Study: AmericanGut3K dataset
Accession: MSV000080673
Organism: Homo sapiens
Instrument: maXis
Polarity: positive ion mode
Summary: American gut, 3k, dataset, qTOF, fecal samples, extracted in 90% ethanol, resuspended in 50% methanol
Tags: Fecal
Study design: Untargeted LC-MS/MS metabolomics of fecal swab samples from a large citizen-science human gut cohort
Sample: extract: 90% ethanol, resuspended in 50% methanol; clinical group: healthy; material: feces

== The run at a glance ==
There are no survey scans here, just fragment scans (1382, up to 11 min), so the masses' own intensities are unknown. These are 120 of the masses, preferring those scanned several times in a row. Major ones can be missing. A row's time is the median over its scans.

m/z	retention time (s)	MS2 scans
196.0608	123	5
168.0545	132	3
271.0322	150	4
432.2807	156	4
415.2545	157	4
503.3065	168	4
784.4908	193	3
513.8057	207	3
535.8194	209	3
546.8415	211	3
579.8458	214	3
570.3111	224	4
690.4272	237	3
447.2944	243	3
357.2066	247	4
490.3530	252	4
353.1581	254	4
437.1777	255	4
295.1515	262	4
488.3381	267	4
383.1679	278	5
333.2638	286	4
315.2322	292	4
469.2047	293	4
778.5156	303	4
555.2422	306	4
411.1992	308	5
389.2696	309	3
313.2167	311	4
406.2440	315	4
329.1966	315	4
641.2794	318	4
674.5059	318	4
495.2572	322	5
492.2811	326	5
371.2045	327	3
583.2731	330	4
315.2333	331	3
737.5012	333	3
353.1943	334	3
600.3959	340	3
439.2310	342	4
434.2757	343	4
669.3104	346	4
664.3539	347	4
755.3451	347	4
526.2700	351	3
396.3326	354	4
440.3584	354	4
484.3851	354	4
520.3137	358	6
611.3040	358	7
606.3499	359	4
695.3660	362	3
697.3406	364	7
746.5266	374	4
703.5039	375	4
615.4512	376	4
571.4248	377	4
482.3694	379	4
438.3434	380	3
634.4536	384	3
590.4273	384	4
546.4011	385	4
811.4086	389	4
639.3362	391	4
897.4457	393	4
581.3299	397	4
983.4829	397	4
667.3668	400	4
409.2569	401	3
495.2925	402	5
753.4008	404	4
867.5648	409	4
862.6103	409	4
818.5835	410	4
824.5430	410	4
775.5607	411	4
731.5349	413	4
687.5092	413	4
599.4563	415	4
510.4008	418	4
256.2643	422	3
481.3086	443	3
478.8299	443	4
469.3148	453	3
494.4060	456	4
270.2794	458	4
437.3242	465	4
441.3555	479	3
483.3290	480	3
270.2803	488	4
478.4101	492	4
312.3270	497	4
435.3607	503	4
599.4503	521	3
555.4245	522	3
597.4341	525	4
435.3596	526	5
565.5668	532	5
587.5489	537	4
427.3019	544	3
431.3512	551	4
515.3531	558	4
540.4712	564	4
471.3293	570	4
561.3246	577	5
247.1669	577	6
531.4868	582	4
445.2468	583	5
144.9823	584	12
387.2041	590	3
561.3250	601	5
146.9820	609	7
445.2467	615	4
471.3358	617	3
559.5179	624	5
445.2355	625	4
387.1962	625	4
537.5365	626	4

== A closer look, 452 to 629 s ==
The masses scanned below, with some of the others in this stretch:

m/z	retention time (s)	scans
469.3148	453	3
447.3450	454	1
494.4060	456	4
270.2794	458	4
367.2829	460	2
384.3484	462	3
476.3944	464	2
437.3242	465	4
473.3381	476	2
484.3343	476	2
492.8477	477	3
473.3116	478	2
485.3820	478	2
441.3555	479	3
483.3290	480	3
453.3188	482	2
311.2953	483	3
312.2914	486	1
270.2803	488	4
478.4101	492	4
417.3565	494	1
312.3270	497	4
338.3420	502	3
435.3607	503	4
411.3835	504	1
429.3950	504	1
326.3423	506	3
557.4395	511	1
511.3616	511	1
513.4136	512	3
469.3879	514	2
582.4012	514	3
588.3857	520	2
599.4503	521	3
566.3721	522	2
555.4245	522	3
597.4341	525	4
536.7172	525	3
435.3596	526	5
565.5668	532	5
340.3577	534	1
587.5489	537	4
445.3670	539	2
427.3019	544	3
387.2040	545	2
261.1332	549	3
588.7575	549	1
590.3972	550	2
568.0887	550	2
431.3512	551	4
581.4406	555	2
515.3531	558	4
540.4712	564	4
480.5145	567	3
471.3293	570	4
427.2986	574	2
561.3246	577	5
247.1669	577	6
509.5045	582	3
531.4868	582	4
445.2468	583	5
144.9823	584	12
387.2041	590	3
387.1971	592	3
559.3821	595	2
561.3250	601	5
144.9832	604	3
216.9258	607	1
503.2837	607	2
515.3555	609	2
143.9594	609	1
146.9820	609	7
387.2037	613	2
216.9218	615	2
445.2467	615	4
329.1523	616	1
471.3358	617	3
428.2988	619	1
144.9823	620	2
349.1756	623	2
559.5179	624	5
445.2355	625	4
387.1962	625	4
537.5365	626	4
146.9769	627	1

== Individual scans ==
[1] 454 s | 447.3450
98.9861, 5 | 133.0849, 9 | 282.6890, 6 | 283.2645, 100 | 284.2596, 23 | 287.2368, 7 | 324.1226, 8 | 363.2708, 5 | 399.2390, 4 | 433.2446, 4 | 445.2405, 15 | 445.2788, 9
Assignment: Tentative composition C26H48NaO4+. Another ion of the same compound would help confirm this.

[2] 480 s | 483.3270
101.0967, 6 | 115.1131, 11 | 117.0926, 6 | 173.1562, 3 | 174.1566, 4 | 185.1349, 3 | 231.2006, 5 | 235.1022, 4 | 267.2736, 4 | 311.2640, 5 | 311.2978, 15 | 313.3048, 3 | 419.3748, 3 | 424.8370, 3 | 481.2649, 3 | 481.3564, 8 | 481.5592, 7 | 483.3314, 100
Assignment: Tentative composition C25H48NaO7+. Another ion of the same compound would help confirm this.

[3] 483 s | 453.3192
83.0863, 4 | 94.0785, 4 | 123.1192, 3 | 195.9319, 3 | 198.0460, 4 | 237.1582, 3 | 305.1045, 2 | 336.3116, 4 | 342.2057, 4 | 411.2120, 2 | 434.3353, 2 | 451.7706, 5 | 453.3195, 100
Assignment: Tentative composition C26H45O6+. A better scan would help confirm this.

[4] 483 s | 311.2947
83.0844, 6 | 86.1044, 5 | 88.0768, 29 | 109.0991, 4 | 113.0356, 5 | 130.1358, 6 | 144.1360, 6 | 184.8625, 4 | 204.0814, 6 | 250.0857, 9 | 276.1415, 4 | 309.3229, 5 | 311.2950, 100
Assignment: Likely formula C20H38O2 ([M+H]+, ion C20H39O2+).

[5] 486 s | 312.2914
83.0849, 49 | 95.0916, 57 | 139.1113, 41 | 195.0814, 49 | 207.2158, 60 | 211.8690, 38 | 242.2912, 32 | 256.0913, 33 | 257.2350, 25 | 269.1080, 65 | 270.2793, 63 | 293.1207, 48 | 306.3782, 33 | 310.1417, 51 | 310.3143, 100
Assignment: Tentative composition C19H38NO2+. A better scan would help confirm this.

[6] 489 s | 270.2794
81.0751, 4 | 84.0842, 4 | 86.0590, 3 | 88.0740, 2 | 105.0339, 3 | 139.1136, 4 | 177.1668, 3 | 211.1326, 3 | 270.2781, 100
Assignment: Ion formula C17H36NO+; adduct and structure open. A better scan would help confirm this.

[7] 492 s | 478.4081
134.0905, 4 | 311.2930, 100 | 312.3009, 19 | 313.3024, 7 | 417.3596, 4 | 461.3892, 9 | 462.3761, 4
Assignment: Ion formula C26H56NO6+; adduct and structure open. Much of the strong signal is not assigned to this ion.

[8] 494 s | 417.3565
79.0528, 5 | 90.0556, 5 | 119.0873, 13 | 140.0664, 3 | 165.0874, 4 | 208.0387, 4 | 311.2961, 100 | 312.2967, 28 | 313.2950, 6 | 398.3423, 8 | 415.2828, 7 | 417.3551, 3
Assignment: Tentative composition C24H49O5+. A better scan would help confirm this.

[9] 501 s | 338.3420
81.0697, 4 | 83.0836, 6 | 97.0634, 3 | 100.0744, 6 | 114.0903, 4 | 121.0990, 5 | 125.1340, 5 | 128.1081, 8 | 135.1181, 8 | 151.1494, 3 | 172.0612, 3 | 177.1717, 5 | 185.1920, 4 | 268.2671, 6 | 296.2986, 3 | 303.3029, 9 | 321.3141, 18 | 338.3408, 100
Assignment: Ion formula C22H44NO+; adduct and structure open. A better scan would help confirm this.

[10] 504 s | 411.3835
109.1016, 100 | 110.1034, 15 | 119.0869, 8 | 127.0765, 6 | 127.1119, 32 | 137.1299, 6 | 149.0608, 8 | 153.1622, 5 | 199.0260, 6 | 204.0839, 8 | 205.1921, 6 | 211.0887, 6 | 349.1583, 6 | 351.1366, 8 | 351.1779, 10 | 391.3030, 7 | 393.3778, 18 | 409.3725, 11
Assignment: Ion formula C26H51O3+; adduct and structure open. A better scan would help confirm this.
Assigned peaks:
- 127.1119 = C8H15O+
- 109.1016 = C8H13+
Chance of each structure for C26H50O3 [M+H]+:
- 4-(oxolan-2-yl)butan-2-yl octadecanoate, CCCCCCCCCCCCCCCCCC(=O)OC(C)CCC1CCCO1: 0.12
- octyl (Z,12R)-12-hydroxyoctadec-9-enoate, CCCCCCCCOC(=O)CCCCCCCC=CCC(O)CCCCCC: 0.04
- 6-(oxiran-2-yl)hexyl octadecanoate, CCCCCCCCCCCCCCCCCC(=O)OCCCCCCC1CO1: 0.04
- none of these: 0.80

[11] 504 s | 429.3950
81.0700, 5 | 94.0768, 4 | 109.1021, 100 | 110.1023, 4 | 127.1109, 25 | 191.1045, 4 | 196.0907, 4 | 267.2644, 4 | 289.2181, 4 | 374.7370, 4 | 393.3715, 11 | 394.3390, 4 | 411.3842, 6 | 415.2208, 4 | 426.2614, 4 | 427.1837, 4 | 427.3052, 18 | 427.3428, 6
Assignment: Ion formula C26H53O4+; adduct and structure open. A better scan would help confirm this.

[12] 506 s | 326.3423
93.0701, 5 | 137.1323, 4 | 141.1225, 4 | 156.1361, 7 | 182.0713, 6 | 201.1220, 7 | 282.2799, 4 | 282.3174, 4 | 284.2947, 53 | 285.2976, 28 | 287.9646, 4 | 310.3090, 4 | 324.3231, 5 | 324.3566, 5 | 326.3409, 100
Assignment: Tentative composition C21H44NO+.
Assigned peaks:
- 326.3409 = C21H44NO+ precursor
- 310.3090 = C20H40NO+ loss of CH4
- 284.2947 = C18H38NO+ loss of C3H6
- 282.2799 = C18H36NO+ loss of C3H8
- 137.1323 = C10H17+
- 93.0701 = C7H9+
Chance of each structure for C21H43NO [M+H]+:
- N-propan-2-yloctadecanamide, CCCCCCCCCCCCCCCCCC(=O)NC(C)C: 0.14
- 16-methyl-N-propan-2-ylheptadecanamide, CC(C)CCCCCCCCCCCCCCC(=O)NC(C)C: 0.06
- none of these: 0.80

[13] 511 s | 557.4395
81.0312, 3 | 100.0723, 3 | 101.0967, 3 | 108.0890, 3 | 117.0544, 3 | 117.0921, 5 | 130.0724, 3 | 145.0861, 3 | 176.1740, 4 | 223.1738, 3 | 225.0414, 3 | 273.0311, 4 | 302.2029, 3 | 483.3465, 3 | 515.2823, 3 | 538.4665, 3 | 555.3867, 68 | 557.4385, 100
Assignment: Tentative composition C30H62NaO7+. Another ion of the same compound would help confirm this.

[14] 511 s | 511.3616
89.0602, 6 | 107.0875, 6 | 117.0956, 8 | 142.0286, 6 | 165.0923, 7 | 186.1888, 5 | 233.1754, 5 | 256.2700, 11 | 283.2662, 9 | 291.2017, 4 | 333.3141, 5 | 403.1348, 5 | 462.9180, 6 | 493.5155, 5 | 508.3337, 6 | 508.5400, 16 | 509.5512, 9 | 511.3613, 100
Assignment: Tentative composition C27H52NaO7+. Another ion of the same compound would help confirm this.

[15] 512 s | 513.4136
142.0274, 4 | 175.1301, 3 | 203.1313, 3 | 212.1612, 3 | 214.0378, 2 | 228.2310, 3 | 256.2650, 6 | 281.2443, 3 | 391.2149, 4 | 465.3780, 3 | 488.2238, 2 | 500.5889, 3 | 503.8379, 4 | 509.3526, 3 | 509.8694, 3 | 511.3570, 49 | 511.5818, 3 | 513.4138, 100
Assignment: Tentative composition C28H58NaO6+. Another ion of the same compound would help confirm this.

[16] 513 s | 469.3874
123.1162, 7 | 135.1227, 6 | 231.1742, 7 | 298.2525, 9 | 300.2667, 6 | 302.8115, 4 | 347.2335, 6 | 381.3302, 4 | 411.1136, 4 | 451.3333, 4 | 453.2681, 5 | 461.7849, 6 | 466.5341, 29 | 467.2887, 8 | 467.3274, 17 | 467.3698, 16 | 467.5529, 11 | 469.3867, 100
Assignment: Tentative composition C26H54NaO5+. Another ion of the same compound would help confirm this.

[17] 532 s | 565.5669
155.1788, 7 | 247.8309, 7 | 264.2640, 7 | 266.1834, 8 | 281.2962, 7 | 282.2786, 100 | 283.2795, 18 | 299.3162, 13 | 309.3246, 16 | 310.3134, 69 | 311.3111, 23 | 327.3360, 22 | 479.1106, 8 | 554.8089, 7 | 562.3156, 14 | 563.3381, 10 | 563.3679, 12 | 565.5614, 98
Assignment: Tentative composition C36H73N2O2+.
Assigned peaks:
- 565.5614 = C36H73N2O2+ precursor
- 327.3360 = C20H43N2O+
- 309.3246 = C20H41N2+
- 282.2786 = C18H36NO+
- 281.2962 = C18H37N2+
- 155.1788 = C11H23+
Chance of each structure for C36H72N2O2 [M+H]+:
- N-[2-(hexadecanoylamino)ethyl]octadecanamide, CCCCCCCCCCCCCCCCCC(=O)NCCNC(=O)CCCCCCCCCCCCCCC: 0.29
- N-[4-(hexadecanoylamino)butyl]hexadecanamide, CCCCCCCCCCCCCCCC(=O)NCCCCNC(=O)CCCCCCCCCCCCCCC: 0.23
- N-[3-(hexadecanoylamino)-2-methylpropyl]hexadecanamide, CCCCCCCCCCCCCCCC(=O)NCC(C)CNC(=O)CCCCCCCCCCCCCCC: 0.03
- none of these: 0.45

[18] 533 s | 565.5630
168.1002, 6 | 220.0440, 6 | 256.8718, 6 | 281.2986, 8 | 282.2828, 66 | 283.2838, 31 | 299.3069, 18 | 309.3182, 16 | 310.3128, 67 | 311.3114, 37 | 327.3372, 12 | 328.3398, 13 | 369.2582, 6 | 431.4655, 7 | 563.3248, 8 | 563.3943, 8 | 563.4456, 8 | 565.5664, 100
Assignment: Tentative composition C36H73N2O2+. A better scan would help confirm this.

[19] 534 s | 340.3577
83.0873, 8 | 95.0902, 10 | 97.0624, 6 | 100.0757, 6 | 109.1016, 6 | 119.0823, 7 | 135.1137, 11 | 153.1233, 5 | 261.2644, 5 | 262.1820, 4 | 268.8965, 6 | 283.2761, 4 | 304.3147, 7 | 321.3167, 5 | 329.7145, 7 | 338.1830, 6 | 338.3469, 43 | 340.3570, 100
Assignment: Tentative composition C22H46NO+. A better scan would help confirm this.

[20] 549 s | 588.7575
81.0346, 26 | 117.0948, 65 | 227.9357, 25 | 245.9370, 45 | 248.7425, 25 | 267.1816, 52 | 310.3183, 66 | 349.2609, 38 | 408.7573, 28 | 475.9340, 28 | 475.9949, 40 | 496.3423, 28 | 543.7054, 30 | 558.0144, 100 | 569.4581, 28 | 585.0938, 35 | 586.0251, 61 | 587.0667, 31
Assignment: No confident formula. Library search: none.

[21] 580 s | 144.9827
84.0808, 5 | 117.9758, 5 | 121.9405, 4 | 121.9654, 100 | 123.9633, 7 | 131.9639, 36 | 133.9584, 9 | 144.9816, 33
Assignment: Likely inorganic or metal-containing ion.

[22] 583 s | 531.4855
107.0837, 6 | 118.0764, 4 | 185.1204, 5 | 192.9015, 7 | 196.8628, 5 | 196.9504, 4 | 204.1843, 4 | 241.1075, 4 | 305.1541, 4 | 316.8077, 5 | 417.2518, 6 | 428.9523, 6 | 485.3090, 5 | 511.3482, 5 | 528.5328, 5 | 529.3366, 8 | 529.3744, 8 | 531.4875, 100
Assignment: Tentative composition C32H64N2NaO2+. Another ion of the same compound would help confirm this.

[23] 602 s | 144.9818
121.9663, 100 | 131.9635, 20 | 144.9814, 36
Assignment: Likely inorganic or metal-containing ion.

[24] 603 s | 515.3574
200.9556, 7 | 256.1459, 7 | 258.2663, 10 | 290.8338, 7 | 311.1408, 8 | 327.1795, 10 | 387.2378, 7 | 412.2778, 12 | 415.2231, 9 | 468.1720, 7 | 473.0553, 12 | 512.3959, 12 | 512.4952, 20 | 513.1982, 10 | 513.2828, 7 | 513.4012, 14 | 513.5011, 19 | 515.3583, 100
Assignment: Tentative composition C28H51O8+. A better scan would help confirm this.

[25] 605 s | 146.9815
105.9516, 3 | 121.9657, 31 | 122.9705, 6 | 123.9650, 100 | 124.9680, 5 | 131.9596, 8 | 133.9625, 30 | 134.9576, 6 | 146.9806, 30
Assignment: Likely inorganic or metal-containing ion.

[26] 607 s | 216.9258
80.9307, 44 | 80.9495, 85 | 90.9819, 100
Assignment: Likely inorganic or metal-containing ion. A better scan would help confirm this.

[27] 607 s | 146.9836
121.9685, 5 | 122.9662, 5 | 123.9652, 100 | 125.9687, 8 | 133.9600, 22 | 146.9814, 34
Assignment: Likely inorganic or metal-containing ion.

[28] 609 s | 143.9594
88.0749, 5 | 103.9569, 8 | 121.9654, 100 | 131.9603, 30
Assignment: Likely inorganic or metal-containing ion.

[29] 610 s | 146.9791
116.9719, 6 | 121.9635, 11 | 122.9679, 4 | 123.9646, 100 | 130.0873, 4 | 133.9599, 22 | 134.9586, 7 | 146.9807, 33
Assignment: Likely inorganic or metal-containing ion.

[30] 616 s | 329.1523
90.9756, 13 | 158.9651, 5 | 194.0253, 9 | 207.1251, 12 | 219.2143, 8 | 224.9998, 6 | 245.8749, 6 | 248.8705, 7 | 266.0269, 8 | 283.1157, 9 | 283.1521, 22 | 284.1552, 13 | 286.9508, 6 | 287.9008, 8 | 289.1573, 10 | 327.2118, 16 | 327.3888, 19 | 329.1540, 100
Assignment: Tentative composition C15H25N2O4S+. A better scan would help confirm this.

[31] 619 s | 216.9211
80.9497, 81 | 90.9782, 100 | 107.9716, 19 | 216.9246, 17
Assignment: Likely salt cluster ion: C2O2ClF3Na3+. A better scan would help confirm this.

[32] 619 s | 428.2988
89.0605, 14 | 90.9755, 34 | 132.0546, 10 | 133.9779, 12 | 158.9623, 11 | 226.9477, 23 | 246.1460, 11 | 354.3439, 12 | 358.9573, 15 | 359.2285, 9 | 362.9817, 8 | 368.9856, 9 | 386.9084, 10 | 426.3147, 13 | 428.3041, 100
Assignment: By mass alone: 132.0546 C7H6N3+, 89.0605 C4H9O2+. Commonly read as 89.0605 (polyethylene glycol unit), though other structures fit. No confident formula. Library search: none.

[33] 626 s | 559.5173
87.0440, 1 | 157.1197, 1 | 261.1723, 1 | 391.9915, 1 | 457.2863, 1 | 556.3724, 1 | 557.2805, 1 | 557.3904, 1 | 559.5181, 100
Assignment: Tentative composition C34H68N2NaO2+. Another ion of the same compound would help confirm this.

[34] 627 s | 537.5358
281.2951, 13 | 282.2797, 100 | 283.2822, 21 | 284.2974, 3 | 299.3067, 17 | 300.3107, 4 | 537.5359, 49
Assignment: [M+H]+ of C34H68N2O2; a weak lead is N-[2-(hexadecanoylamino)ethyl]hexadecanamide, CCCCCCCCCCCCCCCC(=O)NCCNC(=O)CCCCCCCCCCCCCCC or something close to it. Class: Fatty Acyls.
Assigned peaks:
- 537.5359 = C34H69N2O2+ precursor
- 299.3067 = C18H39N2O+
- 282.2797 = C18H36NO+
- 281.2951 = C18H37N2+

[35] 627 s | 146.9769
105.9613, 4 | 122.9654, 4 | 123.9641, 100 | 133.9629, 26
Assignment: Likely inorganic or metal-containing ion.

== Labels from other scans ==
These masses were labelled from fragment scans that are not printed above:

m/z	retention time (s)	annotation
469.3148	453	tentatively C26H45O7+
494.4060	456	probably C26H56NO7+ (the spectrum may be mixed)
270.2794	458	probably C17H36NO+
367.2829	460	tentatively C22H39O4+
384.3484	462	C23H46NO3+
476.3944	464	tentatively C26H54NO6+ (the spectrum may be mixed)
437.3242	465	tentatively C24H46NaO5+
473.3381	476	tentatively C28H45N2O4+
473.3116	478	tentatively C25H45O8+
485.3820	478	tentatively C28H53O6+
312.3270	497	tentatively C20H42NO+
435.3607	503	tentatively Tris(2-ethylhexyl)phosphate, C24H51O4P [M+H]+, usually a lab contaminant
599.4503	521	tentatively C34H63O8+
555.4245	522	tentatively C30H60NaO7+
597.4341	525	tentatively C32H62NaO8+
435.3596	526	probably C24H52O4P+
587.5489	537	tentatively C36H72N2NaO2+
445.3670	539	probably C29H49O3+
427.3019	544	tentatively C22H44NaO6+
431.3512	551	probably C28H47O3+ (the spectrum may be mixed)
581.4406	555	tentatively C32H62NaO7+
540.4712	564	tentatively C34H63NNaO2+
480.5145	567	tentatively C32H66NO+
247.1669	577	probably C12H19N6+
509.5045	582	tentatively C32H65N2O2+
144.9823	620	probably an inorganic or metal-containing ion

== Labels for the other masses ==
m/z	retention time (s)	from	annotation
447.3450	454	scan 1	tentatively C26H48NaO4+
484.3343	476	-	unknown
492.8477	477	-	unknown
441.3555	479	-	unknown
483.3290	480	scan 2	tentatively C25H48NaO7+
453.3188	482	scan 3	tentatively C26H45O6+
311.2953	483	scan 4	probably C20H38O2 [M+H]+
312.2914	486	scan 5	tentatively C19H38NO2+
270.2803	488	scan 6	probably C17H36NO+
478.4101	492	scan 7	probably C26H56NO6+ (the spectrum may be mixed)
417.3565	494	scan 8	tentatively C24H49O5+
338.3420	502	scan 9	probably C22H44NO+
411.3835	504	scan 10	probably C26H51O3+
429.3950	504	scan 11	probably C26H53O4+
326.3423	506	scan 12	tentatively C21H44NO+
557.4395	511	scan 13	tentatively C30H62NaO7+
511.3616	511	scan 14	tentatively C27H52NaO7+
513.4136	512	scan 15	tentatively C28H58NaO6+
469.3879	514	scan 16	tentatively C26H54NaO5+
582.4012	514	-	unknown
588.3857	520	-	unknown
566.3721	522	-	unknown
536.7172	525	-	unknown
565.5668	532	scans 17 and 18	tentatively C36H73N2O2+
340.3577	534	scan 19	tentatively C22H46NO+
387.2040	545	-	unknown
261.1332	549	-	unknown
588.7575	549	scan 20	unknown
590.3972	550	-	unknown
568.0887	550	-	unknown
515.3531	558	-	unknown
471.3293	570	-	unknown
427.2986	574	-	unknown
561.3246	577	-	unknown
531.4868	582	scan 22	tentatively C32H64N2NaO2+
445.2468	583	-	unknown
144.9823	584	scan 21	probably an inorganic or metal-containing ion
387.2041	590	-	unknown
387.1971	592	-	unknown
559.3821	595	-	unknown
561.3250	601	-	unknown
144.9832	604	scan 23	probably an inorganic or metal-containing ion
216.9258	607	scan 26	probably an inorganic or metal-containing ion
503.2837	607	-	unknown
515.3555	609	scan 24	tentatively C28H51O8+
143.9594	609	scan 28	probably an inorganic or metal-containing ion
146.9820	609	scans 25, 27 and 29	probably an inorganic or metal-containing ion
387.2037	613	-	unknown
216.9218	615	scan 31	probably a salt cluster ion
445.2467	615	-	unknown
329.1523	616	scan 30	tentatively C15H25N2O4S+
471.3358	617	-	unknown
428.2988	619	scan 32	unknown
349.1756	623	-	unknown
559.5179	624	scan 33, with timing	probably [M+Na]+ of the molecule that gives 537.5365 (tentatively N-[2-(hexadecanoylamino)ethyl]hexadecanamide or an isomer), usually a lab contaminant
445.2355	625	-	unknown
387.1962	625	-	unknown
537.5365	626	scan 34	tentatively N-[2-(hexadecanoylamino)ethyl]hexadecanamide or an isomer, C34H68N2O2 [M+H]+, usually a lab contaminant
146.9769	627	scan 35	probably an inorganic or metal-containing ion

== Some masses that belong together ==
- At 626 s, 2 masses probably come from one molecule, tentatively N-[2-(hexadecanoylamino)ethyl]hexadecanamide or an isomer (C34H68N2O2), usually a lab contaminant: 537.5365 [M+H]+ and 559.5179 [M+Na]+.